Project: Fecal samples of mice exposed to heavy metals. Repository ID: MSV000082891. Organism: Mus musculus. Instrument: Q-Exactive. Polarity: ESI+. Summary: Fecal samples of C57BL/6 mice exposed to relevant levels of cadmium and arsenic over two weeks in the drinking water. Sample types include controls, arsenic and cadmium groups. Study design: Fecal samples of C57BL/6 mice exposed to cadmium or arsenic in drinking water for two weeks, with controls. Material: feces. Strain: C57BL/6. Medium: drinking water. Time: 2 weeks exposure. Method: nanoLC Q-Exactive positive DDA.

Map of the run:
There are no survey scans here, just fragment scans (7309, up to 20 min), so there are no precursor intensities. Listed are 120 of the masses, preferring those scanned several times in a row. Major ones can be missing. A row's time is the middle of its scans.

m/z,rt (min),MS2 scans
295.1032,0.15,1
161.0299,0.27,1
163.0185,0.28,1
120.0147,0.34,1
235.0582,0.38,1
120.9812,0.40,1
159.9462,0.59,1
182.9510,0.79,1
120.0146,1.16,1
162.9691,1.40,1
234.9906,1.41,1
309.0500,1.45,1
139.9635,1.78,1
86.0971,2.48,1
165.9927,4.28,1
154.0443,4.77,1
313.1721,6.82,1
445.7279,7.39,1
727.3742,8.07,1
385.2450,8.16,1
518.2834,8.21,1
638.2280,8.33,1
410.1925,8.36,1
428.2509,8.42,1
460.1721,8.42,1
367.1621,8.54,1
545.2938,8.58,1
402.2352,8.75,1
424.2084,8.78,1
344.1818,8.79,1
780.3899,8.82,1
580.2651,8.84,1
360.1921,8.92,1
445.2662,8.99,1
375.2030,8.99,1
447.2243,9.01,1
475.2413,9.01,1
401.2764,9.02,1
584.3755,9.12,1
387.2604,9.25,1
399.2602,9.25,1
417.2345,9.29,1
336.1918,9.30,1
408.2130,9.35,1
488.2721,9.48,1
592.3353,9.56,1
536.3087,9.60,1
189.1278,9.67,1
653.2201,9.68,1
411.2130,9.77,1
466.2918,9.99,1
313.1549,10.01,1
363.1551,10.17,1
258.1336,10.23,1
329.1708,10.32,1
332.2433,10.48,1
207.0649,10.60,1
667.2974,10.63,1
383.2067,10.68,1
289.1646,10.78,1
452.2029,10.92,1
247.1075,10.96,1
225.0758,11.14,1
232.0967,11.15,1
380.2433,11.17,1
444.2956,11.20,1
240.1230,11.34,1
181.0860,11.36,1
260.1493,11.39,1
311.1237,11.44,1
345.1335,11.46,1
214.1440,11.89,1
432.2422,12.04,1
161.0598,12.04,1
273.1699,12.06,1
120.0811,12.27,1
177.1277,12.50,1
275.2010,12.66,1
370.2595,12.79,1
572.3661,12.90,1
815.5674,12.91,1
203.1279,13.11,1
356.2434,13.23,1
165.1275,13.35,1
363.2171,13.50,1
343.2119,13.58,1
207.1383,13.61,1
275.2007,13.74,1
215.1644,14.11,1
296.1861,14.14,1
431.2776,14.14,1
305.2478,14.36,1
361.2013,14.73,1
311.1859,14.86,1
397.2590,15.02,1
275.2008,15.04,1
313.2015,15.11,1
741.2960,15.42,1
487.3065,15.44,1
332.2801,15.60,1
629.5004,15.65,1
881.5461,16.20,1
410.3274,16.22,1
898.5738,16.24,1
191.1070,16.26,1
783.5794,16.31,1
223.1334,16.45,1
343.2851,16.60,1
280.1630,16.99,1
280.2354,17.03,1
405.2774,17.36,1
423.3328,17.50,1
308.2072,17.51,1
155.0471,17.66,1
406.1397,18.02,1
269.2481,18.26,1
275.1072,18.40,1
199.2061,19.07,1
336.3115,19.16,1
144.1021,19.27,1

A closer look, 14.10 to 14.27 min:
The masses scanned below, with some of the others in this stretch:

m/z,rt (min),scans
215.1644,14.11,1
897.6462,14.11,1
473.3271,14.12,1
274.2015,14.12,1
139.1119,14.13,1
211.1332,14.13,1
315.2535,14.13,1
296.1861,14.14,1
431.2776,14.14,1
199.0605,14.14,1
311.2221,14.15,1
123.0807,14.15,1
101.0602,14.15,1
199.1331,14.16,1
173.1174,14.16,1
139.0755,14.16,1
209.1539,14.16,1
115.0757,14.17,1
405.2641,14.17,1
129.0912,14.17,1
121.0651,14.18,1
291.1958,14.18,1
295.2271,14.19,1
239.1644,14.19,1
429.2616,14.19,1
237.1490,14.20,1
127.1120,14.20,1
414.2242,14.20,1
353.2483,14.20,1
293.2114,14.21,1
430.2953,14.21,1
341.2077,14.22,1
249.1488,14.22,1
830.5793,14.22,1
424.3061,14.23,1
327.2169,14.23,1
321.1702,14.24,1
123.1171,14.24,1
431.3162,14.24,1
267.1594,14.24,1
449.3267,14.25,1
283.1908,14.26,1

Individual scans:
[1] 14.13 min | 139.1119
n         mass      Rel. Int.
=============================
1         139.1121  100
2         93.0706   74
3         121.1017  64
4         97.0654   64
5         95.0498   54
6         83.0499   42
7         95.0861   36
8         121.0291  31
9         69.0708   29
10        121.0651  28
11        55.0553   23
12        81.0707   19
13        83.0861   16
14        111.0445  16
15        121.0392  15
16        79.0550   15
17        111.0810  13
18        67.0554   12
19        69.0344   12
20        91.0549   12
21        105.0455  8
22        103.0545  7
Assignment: Composition C9H15O+; not identified further.
Peak formulas, by exact mass:
- m/z 55.0553 C4H7+
- m/z 67.0554 C5H7+
- m/z 69.0344 C4H5O+
- m/z 69.0708 C5H9+
- m/z 79.0550 C6H7+
- m/z 81.0707 C6H9+
- m/z 83.0499 C5H7O+
- m/z 83.0861 C6H11+
- m/z 91.0549 C7H7+
- m/z 93.0706 C7H9+
- m/z 95.0498 C6H7O+
- m/z 95.0861 C7H11+
- m/z 97.0654 C6H9O+
- m/z 111.0810 C7H11O+
- m/z 121.1017 C9H13+
- m/z 139.1121 precursor

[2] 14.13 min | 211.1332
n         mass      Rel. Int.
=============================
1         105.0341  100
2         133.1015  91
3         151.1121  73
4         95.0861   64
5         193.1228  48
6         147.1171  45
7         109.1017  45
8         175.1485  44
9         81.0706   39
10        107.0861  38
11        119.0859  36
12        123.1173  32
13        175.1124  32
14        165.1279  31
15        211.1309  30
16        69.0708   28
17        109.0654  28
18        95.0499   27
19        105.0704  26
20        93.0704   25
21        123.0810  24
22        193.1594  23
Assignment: C12H19O3+; most likely C12H18O3 as [M+H]+. No structure assigned.
Peak formulas, by exact mass:
- m/z 69.0708 C5H9+
- m/z 81.0706 C6H9+
- m/z 93.0704 C7H9+
- m/z 95.0499 C6H7O+
- m/z 95.0861 C7H11+
- m/z 105.0341 C7H5O+
- m/z 105.0704 C8H9+
- m/z 107.0861 C8H11+
- m/z 109.0654 C7H9O+
- m/z 109.1017 C8H13+
- m/z 119.0859 C9H11+
- m/z 123.0810 C8H11O+
- m/z 123.1173 C9H15+
- m/z 133.1015 C10H13+
- m/z 147.1171 C11H15+
- m/z 151.1121 C10H15O+
- m/z 165.1279 C11H17O+
- m/z 175.1124 C12H15O+
- m/z 193.1228 C12H17O2+

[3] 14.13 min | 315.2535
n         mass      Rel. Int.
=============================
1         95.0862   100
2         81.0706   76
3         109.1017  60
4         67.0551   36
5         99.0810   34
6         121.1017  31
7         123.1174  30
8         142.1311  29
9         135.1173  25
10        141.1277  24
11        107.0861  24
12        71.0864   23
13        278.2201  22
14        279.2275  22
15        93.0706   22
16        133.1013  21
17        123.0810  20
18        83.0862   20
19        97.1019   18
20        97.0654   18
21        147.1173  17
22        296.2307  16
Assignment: C18H35O4+; most likely C18H34O4 as [M+H]+. No structure assigned.
Peak formulas, by exact mass:
- m/z 67.0551 C5H7+
- m/z 71.0864 C5H11+
- m/z 81.0706 C6H9+
- m/z 83.0862 C6H11+
- m/z 93.0706 C7H9+
- m/z 95.0862 C7H11+
- m/z 97.0654 C6H9O+
- m/z 97.1019 C7H13+
- m/z 99.0810 C6H11O+
- m/z 107.0861 C8H11+
- m/z 109.1017 C8H13+
- m/z 121.1017 C9H13+
- m/z 123.0810 C8H11O+
- m/z 123.1174 C9H15+
- m/z 133.1013 C10H13+
- m/z 135.1173 C10H15+
- m/z 141.1277 C9H17O+
- m/z 147.1173 C11H15+

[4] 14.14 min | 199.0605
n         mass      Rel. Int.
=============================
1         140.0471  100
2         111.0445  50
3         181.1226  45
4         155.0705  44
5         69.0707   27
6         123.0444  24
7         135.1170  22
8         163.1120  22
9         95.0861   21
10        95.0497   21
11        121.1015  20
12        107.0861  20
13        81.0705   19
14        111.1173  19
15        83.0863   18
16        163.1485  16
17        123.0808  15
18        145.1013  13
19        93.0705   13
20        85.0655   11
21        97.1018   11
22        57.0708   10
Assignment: C9H11O5+; most likely C9H10O5 as [M+H]+. No structure assigned.
Peak formulas, by exact mass:
- m/z 69.0707 C5H9+
- m/z 81.0705 C6H9+
- m/z 83.0863 C6H11+
- m/z 85.0655 C5H9O+
- m/z 93.0705 C7H9+
- m/z 95.0497 C6H7O+
- m/z 111.0445 C6H7O2+
- m/z 123.0444 C7H7O2+
- m/z 140.0471 C7H8O3+•
- m/z 155.0705 C8H11O3+

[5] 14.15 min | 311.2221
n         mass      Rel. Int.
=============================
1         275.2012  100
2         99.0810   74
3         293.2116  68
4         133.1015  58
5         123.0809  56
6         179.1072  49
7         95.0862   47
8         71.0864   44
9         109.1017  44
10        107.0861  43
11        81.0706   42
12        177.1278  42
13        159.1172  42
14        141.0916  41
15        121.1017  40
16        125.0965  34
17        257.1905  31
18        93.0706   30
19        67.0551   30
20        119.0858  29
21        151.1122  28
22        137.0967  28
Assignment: Composition C18H31O4+; not identified further.
Peak formulas, by exact mass:
- m/z 67.0551 C5H7+
- m/z 71.0864 C5H11+
- m/z 81.0706 C6H9+
- m/z 93.0706 C7H9+
- m/z 95.0862 C7H11+
- m/z 99.0810 C6H11O+
- m/z 107.0861 C8H11+
- m/z 109.1017 C8H13+
- m/z 119.0858 C9H11+
- m/z 121.1017 C9H13+
- m/z 123.0809 C8H11O+
- m/z 125.0965 C8H13O+
- m/z 133.1015 C10H13+
- m/z 137.0967 C9H13O+
- m/z 141.0916 C8H13O2+
- m/z 151.1122 C10H15O+
- m/z 159.1172 C12H15+
- m/z 177.1278 C12H17O+
- m/z 179.1072 C11H15O2+
- m/z 257.1905 C18H25O+
- m/z 275.2012 C18H27O2+
- m/z 293.2116 C18H29O3+

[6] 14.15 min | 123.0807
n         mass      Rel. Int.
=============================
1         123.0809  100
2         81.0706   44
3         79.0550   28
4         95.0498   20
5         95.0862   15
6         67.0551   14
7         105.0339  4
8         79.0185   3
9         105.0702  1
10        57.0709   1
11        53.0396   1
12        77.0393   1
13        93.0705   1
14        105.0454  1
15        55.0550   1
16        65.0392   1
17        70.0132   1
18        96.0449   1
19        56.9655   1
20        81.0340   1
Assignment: Composition C8H11O+; not identified further.
Peak formulas, by exact mass:
- m/z 67.0551 C5H7+
- m/z 79.0185 C5H3O+
- m/z 79.0550 C6H7+
- m/z 81.0706 C6H9+
- m/z 95.0498 C6H7O+
- m/z 95.0862 C7H11+
- m/z 123.0809 precursor

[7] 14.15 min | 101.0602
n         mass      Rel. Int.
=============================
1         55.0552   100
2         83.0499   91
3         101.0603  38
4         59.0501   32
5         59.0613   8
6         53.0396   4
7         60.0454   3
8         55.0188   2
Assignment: Composition C5H9O2+; not identified further. Class: Lactones.
Peak formulas, by exact mass:
- m/z 55.0552 C4H7+
- m/z 59.0501 C3H7O+
- m/z 83.0499 C5H7O+
- m/z 101.0603 precursor

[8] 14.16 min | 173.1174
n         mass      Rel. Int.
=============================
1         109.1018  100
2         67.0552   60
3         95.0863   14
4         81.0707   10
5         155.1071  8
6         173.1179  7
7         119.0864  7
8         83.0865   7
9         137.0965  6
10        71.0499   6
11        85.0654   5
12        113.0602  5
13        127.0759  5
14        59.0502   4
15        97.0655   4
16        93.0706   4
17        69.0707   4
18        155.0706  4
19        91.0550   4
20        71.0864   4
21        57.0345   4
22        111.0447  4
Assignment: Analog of FA 9:2; mass difference +18.0106, +H2O. That gives C9H17O3+. Reads as water added: a hydrated form, or a less dehydrated ion of the same compound. Treat the relationship as a lead only.
Peak formulas, by exact mass:
- m/z 57.0345 C3H5O+
- m/z 59.0502 C3H7O+
- m/z 67.0552 C5H7+
- m/z 69.0707 C5H9+
- m/z 71.0499 C4H7O+
- m/z 81.0707 C6H9+
- m/z 83.0865 C6H11+
- m/z 85.0654 C5H9O+
- m/z 91.0550 C7H7+
- m/z 93.0706 C7H9+
- m/z 95.0863 C7H11+
- m/z 97.0655 C6H9O+
- m/z 109.1018 C8H13+
- m/z 113.0602 C6H9O2+
- m/z 119.0864 C9H11+
- m/z 127.0759 C7H11O2+
- m/z 137.0965 C9H13O+
- m/z 155.1071 C9H15O2+
- m/z 173.1179 precursor

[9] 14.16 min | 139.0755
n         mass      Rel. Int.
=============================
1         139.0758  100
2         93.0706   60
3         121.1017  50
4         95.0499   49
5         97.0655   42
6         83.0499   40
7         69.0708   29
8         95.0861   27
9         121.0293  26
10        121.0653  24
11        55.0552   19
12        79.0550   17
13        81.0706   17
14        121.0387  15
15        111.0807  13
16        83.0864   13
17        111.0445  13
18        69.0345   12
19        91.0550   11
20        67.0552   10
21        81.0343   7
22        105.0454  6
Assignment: Composition C8H11O2+; not identified further. May be an in-source fragment.
Peak formulas, by exact mass:
- m/z 55.0552 C4H7+
- m/z 67.0552 C5H7+
- m/z 69.0345 C4H5O+
- m/z 69.0708 C5H9+
- m/z 79.0550 C6H7+
- m/z 81.0343 C5H5O+
- m/z 81.0706 C6H9+
- m/z 83.0499 C5H7O+
- m/z 83.0864 C6H11+
- m/z 91.0550 C7H7+
- m/z 93.0706 C7H9+
- m/z 95.0499 C6H7O+
- m/z 95.0861 C7H11+
- m/z 97.0655 C6H9O+
- m/z 111.0445 C6H7O2+
- m/z 111.0807 C7H11O+
- m/z 121.0653 C8H9O+
- m/z 139.0758 precursor

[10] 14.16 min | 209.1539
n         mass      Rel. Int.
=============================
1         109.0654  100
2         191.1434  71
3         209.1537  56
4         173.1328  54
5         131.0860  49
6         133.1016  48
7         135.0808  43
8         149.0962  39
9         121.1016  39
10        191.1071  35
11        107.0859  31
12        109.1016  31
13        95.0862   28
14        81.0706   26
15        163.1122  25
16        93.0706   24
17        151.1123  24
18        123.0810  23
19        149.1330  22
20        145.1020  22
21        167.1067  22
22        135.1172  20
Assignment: Composition C13H21O2+; not identified further.
Peak formulas, by exact mass:
- m/z 81.0706 C6H9+
- m/z 93.0706 C7H9+
- m/z 95.0862 C7H11+
- m/z 107.0859 C8H11+
- m/z 109.0654 C7H9O+
- m/z 109.1016 C8H13+
- m/z 121.1016 C9H13+
- m/z 123.0810 C8H11O+
- m/z 131.0860 C10H11+
- m/z 133.1016 C10H13+
- m/z 135.0808 C9H11O+
- m/z 135.1172 C10H15+
- m/z 145.1020 C11H13+
- m/z 149.0962 C10H13O+
- m/z 149.1330 C11H17+
- m/z 151.1123 C10H15O+
- m/z 163.1122 C11H15O+
- m/z 167.1067 C10H15O2+
- m/z 173.1328 C13H17+
- m/z 191.1434 C13H19O+
- m/z 209.1537 precursor

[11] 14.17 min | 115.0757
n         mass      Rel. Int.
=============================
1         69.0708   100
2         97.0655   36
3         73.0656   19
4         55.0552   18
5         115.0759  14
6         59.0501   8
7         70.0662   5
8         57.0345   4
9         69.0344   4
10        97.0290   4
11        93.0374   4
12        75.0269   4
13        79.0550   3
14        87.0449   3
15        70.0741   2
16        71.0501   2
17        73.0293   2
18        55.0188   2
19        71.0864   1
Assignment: Composition C6H11O2+; not identified further. Class: Lactones.
Peak formulas, by exact mass:
- m/z 55.0552 C4H7+
- m/z 57.0345 C3H5O+
- m/z 59.0501 C3H7O+
- m/z 69.0708 C5H9+
- m/z 73.0656 C4H9O+
- m/z 97.0655 C6H9O+
- m/z 115.0759 precursor

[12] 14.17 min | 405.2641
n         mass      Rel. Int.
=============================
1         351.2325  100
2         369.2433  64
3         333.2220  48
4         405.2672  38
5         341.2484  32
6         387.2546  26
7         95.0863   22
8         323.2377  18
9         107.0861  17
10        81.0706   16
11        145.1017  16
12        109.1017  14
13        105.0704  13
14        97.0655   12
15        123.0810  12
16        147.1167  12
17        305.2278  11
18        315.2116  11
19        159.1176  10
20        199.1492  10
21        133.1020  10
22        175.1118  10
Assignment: C24H37O5+; most likely C24H36O5 as [M+H]+. No structure assigned.
Peak formulas, by exact mass:
- m/z 81.0706 C6H9+
- m/z 95.0863 C7H11+
- m/z 97.0655 C6H9O+
- m/z 105.0704 C8H9+
- m/z 107.0861 C8H11+
- m/z 109.1017 C8H13+
- m/z 123.0810 C8H11O+
- m/z 133.1020 C10H13+
- m/z 145.1017 C11H13+
- m/z 147.1167 C11H15+
- m/z 159.1176 C12H15+
- m/z 175.1118 C12H15O+
- m/z 199.1492 C15H19+
- m/z 305.2278 C23H29+
- m/z 315.2116 C24H27+
- m/z 323.2377 C23H31O+
- m/z 333.2220 C24H29O+
- m/z 341.2484 C23H33O2+
- m/z 351.2325 C24H31O2+
- m/z 369.2433 C24H33O3+
- m/z 387.2546 C24H35O4+
- m/z 405.2672 precursor
Chance of each structure for C24H36O5 [M+H]+:
- 12alpha-hydroxy-3,7-diketocholanic acid, CC(CCC(=O)O)C1CCC2C3C(=O)CC4CC(=O)CCC4(C)C3CC(O)C12C 0.15
- 3alpha,12alpha-Dihydroxy-6-oxo-5beta-chol-7-en-24-oic Acid, CC(CCC(=O)O)C1CCC2C3=CC(=O)C4CC(O)CCC4(C)C3CC(O)C21C 0.09
- 6,7-diketolithocholic acid, CC(CCC(=O)O)C1CCC2C3C(=O)C(=O)C4CC(O)CCC4(C)C3CCC12C 0.04
- 3alpha-Hydroxy-1,7-dioxo-5beta-cholan-24-oic Acid, CC(CCC(=O)O)C1CCC2C3C(=O)CC4CC(O)CC(=O)C4(C)C3CCC12C 0.04
- 2beta,3beta-Dihydroxy-6-oxo-5alpha-chol-7-en-24-oic acid, CC(CCC(=O)O)C1CCC2C3=CC(=O)C4CC(O)C(O)CC4(C)C3CCC21C 0.03
- something else 0.65

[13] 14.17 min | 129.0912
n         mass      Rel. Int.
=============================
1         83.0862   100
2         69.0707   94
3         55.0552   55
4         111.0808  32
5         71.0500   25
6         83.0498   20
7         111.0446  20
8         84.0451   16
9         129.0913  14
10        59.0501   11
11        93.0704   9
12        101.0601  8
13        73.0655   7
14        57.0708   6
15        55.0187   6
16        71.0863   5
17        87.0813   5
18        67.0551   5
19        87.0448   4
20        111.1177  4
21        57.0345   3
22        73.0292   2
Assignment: C7H13O2+; most likely C7H12O2 as [M+H]+. No structure assigned.
Peak formulas, by exact mass:
- m/z 55.0187 C3H3O+
- m/z 55.0552 C4H7+
- m/z 57.0708 C4H9+
- m/z 59.0501 C3H7O+
- m/z 67.0551 C5H7+
- m/z 69.0707 C5H9+
- m/z 71.0500 C4H7O+
- m/z 71.0863 C5H11+
- m/z 73.0655 C4H9O+
- m/z 83.0498 C5H7O+
- m/z 83.0862 C6H11+
- m/z 87.0448 C4H7O2+
- m/z 87.0813 C5H11O+
- m/z 93.0704 C7H9+
- m/z 101.0601 C5H9O2+
- m/z 111.0808 C7H11O+
- m/z 129.0913 precursor

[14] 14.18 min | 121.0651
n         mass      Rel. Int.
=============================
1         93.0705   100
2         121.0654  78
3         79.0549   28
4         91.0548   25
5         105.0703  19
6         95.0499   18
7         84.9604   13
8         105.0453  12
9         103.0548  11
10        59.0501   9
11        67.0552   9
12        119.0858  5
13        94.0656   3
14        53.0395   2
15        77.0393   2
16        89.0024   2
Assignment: Composition C8H9O+; not identified further.
Peak formulas, by exact mass:
- m/z 67.0552 C5H7+
- m/z 79.0549 C6H7+
- m/z 91.0548 C7H7+
- m/z 93.0705 C7H9+
- m/z 95.0499 C6H7O+
- m/z 103.0548 C8H7+
- m/z 121.0654 precursor

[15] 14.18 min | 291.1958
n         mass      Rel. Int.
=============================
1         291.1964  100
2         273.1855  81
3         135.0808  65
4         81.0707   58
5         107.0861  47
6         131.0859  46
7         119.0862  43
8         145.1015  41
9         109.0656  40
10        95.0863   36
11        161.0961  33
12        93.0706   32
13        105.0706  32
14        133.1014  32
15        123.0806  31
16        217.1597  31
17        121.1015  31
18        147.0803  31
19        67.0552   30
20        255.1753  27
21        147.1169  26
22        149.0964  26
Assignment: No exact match. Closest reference: FA 18:2;O3 ([M+H-2H2O]+ 293.2111), shifted by -2.0157 (-H2). That gives C18H27O3+. The formula is firmer than the structure.
Peak formulas, by exact mass:
- m/z 67.0552 C5H7+
- m/z 81.0707 C6H9+
- m/z 93.0706 C7H9+
- m/z 95.0863 C7H11+
- m/z 105.0706 C8H9+
- m/z 107.0861 C8H11+
- m/z 109.0656 C7H9O+
- m/z 119.0862 C9H11+
- m/z 121.1015 C9H13+
- m/z 123.0806 C8H11O+
- m/z 131.0859 C10H11+
- m/z 133.1014 C10H13+
- m/z 135.0808 C9H11O+
- m/z 145.1015 C11H13+
- m/z 147.0803 C10H11O+
- m/z 147.1169 C11H15+
- m/z 149.0964 C10H13O+
- m/z 161.0961 C11H13O+
- m/z 255.1753 C18H23O+
- m/z 273.1855 C18H25O2+
- m/z 291.1964 precursor

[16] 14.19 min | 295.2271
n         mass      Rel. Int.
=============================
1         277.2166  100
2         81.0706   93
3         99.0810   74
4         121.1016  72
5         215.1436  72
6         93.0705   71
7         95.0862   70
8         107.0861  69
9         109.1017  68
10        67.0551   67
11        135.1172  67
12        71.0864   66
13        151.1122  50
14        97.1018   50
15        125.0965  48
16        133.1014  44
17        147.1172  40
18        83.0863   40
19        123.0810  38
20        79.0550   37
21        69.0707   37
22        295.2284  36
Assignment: Composition C18H31O3+; not identified further.
Peak formulas, by exact mass:
- m/z 67.0551 C5H7+
- m/z 69.0707 C5H9+
- m/z 71.0864 C5H11+
- m/z 79.0550 C6H7+
- m/z 81.0706 C6H9+
- m/z 83.0863 C6H11+
- m/z 93.0705 C7H9+
- m/z 95.0862 C7H11+
- m/z 97.1018 C7H13+
- m/z 99.0810 C6H11O+
- m/z 107.0861 C8H11+
- m/z 109.1017 C8H13+
- m/z 121.1016 C9H13+
- m/z 123.0810 C8H11O+
- m/z 125.0965 C8H13O+
- m/z 133.1014 C10H13+
- m/z 135.1172 C10H15+
- m/z 147.1172 C11H15+
- m/z 151.1122 C10H15O+
- m/z 215.1436 C15H19O+
- m/z 277.2166 C18H29O2+
- m/z 295.2284 precursor

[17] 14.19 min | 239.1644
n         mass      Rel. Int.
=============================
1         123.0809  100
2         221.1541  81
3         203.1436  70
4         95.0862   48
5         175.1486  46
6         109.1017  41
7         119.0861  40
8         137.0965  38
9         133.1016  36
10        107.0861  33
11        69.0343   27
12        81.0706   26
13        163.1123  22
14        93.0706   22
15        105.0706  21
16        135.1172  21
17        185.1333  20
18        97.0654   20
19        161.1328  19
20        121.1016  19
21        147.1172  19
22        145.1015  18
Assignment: Composition C14H23O3+; not identified further.
Peak formulas, by exact mass:
- m/z 69.0343 C4H5O+
- m/z 81.0706 C6H9+
- m/z 93.0706 C7H9+
- m/z 95.0862 C7H11+
- m/z 97.0654 C6H9O+
- m/z 105.0706 C8H9+
- m/z 107.0861 C8H11+
- m/z 109.1017 C8H13+
- m/z 119.0861 C9H11+
- m/z 121.1016 C9H13+
- m/z 123.0809 C8H11O+
- m/z 133.1016 C10H13+
- m/z 135.1172 C10H15+
- m/z 137.0965 C9H13O+
- m/z 145.1015 C11H13+
- m/z 147.1172 C11H15+
- m/z 161.1328 C12H17+
- m/z 163.1123 C11H15O+
- m/z 175.1486 C13H19+
- m/z 185.1333 C14H17+
- m/z 203.1436 C14H19O+
- m/z 221.1541 C14H21O2+

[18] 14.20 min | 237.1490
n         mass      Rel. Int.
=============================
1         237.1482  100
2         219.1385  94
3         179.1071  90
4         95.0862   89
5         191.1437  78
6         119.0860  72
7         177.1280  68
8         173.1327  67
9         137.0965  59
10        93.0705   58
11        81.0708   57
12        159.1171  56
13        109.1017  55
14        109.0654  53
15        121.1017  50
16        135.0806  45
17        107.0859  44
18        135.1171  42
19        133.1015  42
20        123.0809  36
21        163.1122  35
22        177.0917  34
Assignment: Composition C14H21O3+; not identified further.
Peak formulas, by exact mass:
- m/z 81.0708 C6H9+
- m/z 93.0705 C7H9+
- m/z 95.0862 C7H11+
- m/z 107.0859 C8H11+
- m/z 109.0654 C7H9O+
- m/z 109.1017 C8H13+
- m/z 119.0860 C9H11+
- m/z 121.1017 C9H13+
- m/z 123.0809 C8H11O+
- m/z 133.1015 C10H13+
- m/z 135.0806 C9H11O+
- m/z 135.1171 C10H15+
- m/z 137.0965 C9H13O+
- m/z 159.1171 C12H15+
- m/z 163.1122 C11H15O+
- m/z 173.1327 C13H17+
- m/z 177.0917 C11H13O2+
- m/z 177.1280 C12H17O+
- m/z 179.1071 C11H15O2+
- m/z 191.1437 C13H19O+
- m/z 219.1385 C14H19O2+
- m/z 237.1482 precursor

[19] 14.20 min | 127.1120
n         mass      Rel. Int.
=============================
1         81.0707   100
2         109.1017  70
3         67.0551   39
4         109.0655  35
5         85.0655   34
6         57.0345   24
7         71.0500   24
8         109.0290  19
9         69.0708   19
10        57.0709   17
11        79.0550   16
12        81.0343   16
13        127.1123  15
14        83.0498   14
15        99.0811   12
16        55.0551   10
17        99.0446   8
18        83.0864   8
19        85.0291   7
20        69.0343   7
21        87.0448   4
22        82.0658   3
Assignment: Composition C8H15O+; not identified further.
Peak formulas, by exact mass:
- m/z 55.0551 C4H7+
- m/z 57.0345 C3H5O+
- m/z 57.0709 C4H9+
- m/z 67.0551 C5H7+
- m/z 69.0343 C4H5O+
- m/z 69.0708 C5H9+
- m/z 71.0500 C4H7O+
- m/z 79.0550 C6H7+
- m/z 81.0707 C6H9+
- m/z 83.0498 C5H7O+
- m/z 83.0864 C6H11+
- m/z 85.0655 C5H9O+
- m/z 99.0811 C6H11O+
- m/z 109.1017 C8H13+
- m/z 127.1123 precursor

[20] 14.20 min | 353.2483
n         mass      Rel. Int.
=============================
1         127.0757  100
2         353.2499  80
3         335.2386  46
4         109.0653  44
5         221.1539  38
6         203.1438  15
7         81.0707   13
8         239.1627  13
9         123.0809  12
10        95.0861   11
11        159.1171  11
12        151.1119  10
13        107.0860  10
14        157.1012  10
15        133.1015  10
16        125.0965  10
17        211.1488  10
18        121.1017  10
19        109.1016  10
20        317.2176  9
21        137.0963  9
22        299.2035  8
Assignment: Composition C24H33O2+; not identified further. May be an in-source fragment.
Peak formulas, by exact mass:
- m/z 81.0707 C6H9+
- m/z 95.0861 C7H11+
- m/z 107.0860 C8H11+
- m/z 109.0653 C7H9O+
- m/z 109.1016 C8H13+
- m/z 121.1017 C9H13+
- m/z 123.0809 C8H11O+
- m/z 125.0965 C8H13O+
- m/z 127.0757 C7H11O2+
- m/z 133.1015 C10H13+
- m/z 137.0963 C9H13O+
- m/z 151.1119 C10H15O+
- m/z 157.1012 C12H13+
- m/z 159.1171 C12H15+
- m/z 203.1438 C14H19O+
- m/z 211.1488 C16H19+
- m/z 221.1539 C14H21O2+
- m/z 299.2035 C20H27O2+
- m/z 335.2386 C24H31O+
- m/z 353.2499 precursor

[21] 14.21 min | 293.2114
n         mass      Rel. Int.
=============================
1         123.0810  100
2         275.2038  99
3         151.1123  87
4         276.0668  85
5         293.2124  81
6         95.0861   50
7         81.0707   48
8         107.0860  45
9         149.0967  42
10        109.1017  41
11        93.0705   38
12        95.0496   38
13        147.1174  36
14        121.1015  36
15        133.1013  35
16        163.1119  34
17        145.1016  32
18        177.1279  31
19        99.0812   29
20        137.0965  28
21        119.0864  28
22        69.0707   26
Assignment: Composition C18H29O3+; not identified further. Class: Fatty Acyls.
Peak formulas, by exact mass:
- m/z 69.0707 C5H9+
- m/z 81.0707 C6H9+
- m/z 93.0705 C7H9+
- m/z 95.0496 C6H7O+
- m/z 95.0861 C7H11+
- m/z 99.0812 C6H11O+
- m/z 107.0860 C8H11+
- m/z 109.1017 C8H13+
- m/z 119.0864 C9H11+
- m/z 121.1015 C9H13+
- m/z 123.0810 C8H11O+
- m/z 133.1013 C10H13+
- m/z 137.0965 C9H13O+
- m/z 145.1016 C11H13+
- m/z 147.1174 C11H15+
- m/z 149.0967 C10H13O+
- m/z 151.1123 C10H15O+
- m/z 163.1119 C11H15O+
- m/z 177.1279 C12H17O+
- m/z 293.2124 precursor

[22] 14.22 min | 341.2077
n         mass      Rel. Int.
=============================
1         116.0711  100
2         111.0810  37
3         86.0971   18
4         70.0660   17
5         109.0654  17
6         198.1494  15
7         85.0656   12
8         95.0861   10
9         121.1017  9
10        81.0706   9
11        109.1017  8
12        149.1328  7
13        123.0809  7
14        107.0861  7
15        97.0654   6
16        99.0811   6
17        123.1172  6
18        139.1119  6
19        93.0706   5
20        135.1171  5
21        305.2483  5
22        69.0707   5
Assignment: Tentative composition C17H29N2O5+. Class: Carboxylic acids and derivatives.
Peak formulas, by exact mass:
- m/z 69.0707 C5H9+
- m/z 70.0660 C4H8N+
- m/z 81.0706 C6H9+
- m/z 85.0656 C5H9O+
- m/z 86.0971 C5H12N+
- m/z 93.0706 C7H9+
- m/z 95.0861 C7H11+
- m/z 97.0654 C6H9O+
- m/z 99.0811 C6H11O+
- m/z 107.0861 C8H11+
- m/z 109.0654 C7H9O+
- m/z 109.1017 C8H13+
- m/z 111.0810 C7H11O+
- m/z 116.0711 C5H10NO2+
- m/z 121.1017 C9H13+
- m/z 123.0809 C8H11O+
- m/z 123.1172 C9H15+
- m/z 135.1171 C10H15+
- m/z 139.1119 C9H15O+
- m/z 149.1328 C11H17+
- m/z 198.1494 C11H20NO2+

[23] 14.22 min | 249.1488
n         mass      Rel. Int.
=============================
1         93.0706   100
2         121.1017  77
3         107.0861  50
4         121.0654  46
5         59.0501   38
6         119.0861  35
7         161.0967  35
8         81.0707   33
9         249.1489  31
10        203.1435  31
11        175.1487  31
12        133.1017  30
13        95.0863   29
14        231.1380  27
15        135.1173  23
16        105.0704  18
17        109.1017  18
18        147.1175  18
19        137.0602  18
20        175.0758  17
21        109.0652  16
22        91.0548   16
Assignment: C15H21O3+; most likely C15H20O3 as [M+H]+. No structure assigned.
Peak formulas, by exact mass:
- m/z 59.0501 C3H7O+
- m/z 81.0707 C6H9+
- m/z 91.0548 C7H7+
- m/z 93.0706 C7H9+
- m/z 95.0863 C7H11+
- m/z 105.0704 C8H9+
- m/z 107.0861 C8H11+
- m/z 109.0652 C7H9O+
- m/z 109.1017 C8H13+
- m/z 119.0861 C9H11+
- m/z 121.0654 C8H9O+
- m/z 121.1017 C9H13+
- m/z 133.1017 C10H13+
- m/z 135.1173 C10H15+
- m/z 137.0602 C8H9O2+
- m/z 147.1175 C11H15+
- m/z 161.0967 C11H13O+
- m/z 175.0758 C11H11O2+
- m/z 175.1487 C13H19+
- m/z 203.1435 C14H19O+
- m/z 231.1380 C15H19O2+
- m/z 249.1489 precursor

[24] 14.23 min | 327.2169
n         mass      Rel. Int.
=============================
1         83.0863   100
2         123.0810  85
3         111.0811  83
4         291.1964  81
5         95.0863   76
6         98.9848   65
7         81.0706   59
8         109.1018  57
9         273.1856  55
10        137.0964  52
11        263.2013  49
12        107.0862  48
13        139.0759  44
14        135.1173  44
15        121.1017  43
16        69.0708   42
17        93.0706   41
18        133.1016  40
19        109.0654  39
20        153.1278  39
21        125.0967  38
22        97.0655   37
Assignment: C18H31O5+; most likely C18H30O5 as [M+H]+. No structure assigned.
Peak formulas, by exact mass:
- m/z 69.0708 C5H9+
- m/z 81.0706 C6H9+
- m/z 83.0863 C6H11+
- m/z 93.0706 C7H9+
- m/z 95.0863 C7H11+
- m/z 97.0655 C6H9O+
- m/z 107.0862 C8H11+
- m/z 109.0654 C7H9O+
- m/z 109.1018 C8H13+
- m/z 111.0811 C7H11O+
- m/z 121.1017 C9H13+
- m/z 123.0810 C8H11O+
- m/z 125.0967 C8H13O+
- m/z 133.1016 C10H13+
- m/z 135.1173 C10H15+
- m/z 137.0964 C9H13O+
- m/z 139.0759 C8H11O2+
- m/z 153.1278 C10H17O+
- m/z 263.2013 C17H27O2+
- m/z 273.1856 C18H25O2+
- m/z 291.1964 C18H27O3+

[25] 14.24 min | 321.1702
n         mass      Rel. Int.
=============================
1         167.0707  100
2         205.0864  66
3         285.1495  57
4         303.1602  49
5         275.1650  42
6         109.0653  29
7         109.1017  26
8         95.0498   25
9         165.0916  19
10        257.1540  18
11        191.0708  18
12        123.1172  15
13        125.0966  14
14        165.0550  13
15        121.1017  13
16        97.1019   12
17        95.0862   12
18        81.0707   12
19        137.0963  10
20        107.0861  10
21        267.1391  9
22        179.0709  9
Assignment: Composition C18H25O5+; not identified further.
Peak formulas, by exact mass:
- m/z 81.0707 C6H9+
- m/z 95.0498 C6H7O+
- m/z 95.0862 C7H11+
- m/z 97.1019 C7H13+
- m/z 107.0861 C8H11+
- m/z 109.0653 C7H9O+
- m/z 109.1017 C8H13+
- m/z 121.1017 C9H13+
- m/z 123.1172 C9H15+
- m/z 125.0966 C8H13O+
- m/z 137.0963 C9H13O+
- m/z 165.0550 C9H9O3+
- m/z 165.0916 C10H13O2+
- m/z 167.0707 C9H11O3+
- m/z 179.0709 C10H11O3+
- m/z 191.0708 C11H11O3+
- m/z 205.0864 C12H13O3+
- m/z 257.1540 C17H21O2+
- m/z 267.1391 C18H19O2+
- m/z 275.1650 C17H23O3+
- m/z 285.1495 C18H21O3+
- m/z 303.1602 C18H23O4+

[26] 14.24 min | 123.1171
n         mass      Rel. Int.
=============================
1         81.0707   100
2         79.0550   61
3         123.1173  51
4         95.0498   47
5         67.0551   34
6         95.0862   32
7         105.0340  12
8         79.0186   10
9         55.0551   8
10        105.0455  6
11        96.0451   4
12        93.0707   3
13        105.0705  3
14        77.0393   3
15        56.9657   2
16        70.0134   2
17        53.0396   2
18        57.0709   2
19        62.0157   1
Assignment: Composition C9H15+; not identified further.
Peak formulas, by exact mass:
- m/z 55.0551 C4H7+
- m/z 67.0551 C5H7+
- m/z 79.0550 C6H7+
- m/z 81.0707 C6H9+
- m/z 95.0862 C7H11+
- m/z 123.1173 precursor

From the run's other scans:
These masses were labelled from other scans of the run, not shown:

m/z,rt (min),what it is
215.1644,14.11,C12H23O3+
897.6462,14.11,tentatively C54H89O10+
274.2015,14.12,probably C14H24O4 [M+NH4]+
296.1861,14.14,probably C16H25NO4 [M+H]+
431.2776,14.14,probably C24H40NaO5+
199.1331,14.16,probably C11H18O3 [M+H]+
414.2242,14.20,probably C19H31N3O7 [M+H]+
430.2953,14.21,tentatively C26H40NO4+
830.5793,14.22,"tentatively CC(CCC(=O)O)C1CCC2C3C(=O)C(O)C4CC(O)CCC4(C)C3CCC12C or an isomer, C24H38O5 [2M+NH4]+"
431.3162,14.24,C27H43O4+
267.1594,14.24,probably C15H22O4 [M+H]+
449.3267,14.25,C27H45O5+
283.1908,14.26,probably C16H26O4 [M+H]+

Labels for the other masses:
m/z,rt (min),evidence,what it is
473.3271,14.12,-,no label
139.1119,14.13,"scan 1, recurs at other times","C9H15O+ (perhaps background, or a peak's tail)"
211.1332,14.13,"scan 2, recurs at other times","probably C12H18O3 [M+H]+ (perhaps background, or a peak's tail)"
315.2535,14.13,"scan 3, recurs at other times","probably C18H34O4 [M+H]+ (perhaps background, or a peak's tail)"
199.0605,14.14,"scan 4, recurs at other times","probably C9H10O5 [M+H]+ (perhaps background, or a peak's tail)"
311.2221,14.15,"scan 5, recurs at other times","C18H31O4+ (perhaps background, or a peak's tail)"
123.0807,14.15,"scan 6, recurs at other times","C8H11O+ (perhaps background, or a peak's tail)"
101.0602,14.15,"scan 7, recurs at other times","C5H9O2+ (perhaps background, or a peak's tail)"
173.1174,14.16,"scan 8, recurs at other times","C9H17O3+ (perhaps background, or a peak's tail)"
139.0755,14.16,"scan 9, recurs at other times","C8H11O2+ (perhaps background, or a peak's tail)"
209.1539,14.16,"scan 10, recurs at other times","C13H21O2+ (perhaps background, or a peak's tail)"
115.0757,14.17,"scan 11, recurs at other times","C6H11O2+ (perhaps background, or a peak's tail)"
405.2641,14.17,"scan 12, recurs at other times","probably C24H36O5 [M+H]+ (perhaps background, or a peak's tail)"
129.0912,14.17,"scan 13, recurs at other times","probably C7H12O2 [M+H]+ (perhaps background, or a peak's tail)"
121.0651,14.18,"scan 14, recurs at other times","C8H9O+ (perhaps background, or a peak's tail)"
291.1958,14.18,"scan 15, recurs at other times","C18H27O3+ (perhaps background, or a peak's tail)"
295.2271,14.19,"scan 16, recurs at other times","C18H31O3+ (perhaps background, or a peak's tail)"
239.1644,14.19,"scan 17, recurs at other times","C14H23O3+ (perhaps background, or a peak's tail)"
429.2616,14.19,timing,probably [M+Na]+ of the molecule that gives 830.5793 (C24H38O5)
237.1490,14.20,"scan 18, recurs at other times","C14H21O3+ (perhaps background, or a peak's tail)"
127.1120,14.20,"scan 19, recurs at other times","C8H15O+ (perhaps background, or a peak's tail)"
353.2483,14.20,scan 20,C24H33O2+
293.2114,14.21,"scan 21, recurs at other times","C18H29O3+ (perhaps background, or a peak's tail)"
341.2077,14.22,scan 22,tentatively C17H29N2O5+
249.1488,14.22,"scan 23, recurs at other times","probably C15H20O3 [M+H]+ (perhaps background, or a peak's tail)"
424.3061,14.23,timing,probably [M+NH4]+ of the molecule that gives 830.5793 (C24H38O5)
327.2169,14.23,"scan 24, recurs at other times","probably C18H30O5 [M+H]+ (perhaps background, or a peak's tail)"
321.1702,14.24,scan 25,C18H25O5+
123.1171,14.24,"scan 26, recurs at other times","C9H15+ (perhaps background, or a peak's tail)"

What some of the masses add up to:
- At 14.22 min, 3 masses probably come from one molecule, tentatively CC(CCC(=O)O)C1CCC2C3C(=O)C(O)C4CC(O)CCC4(C)C3CCC12C or an isomer (C24H38O5): 830.5793 [2M+NH4]+, 429.2616 [M+Na]+ and 424.3061 [M+NH4]+.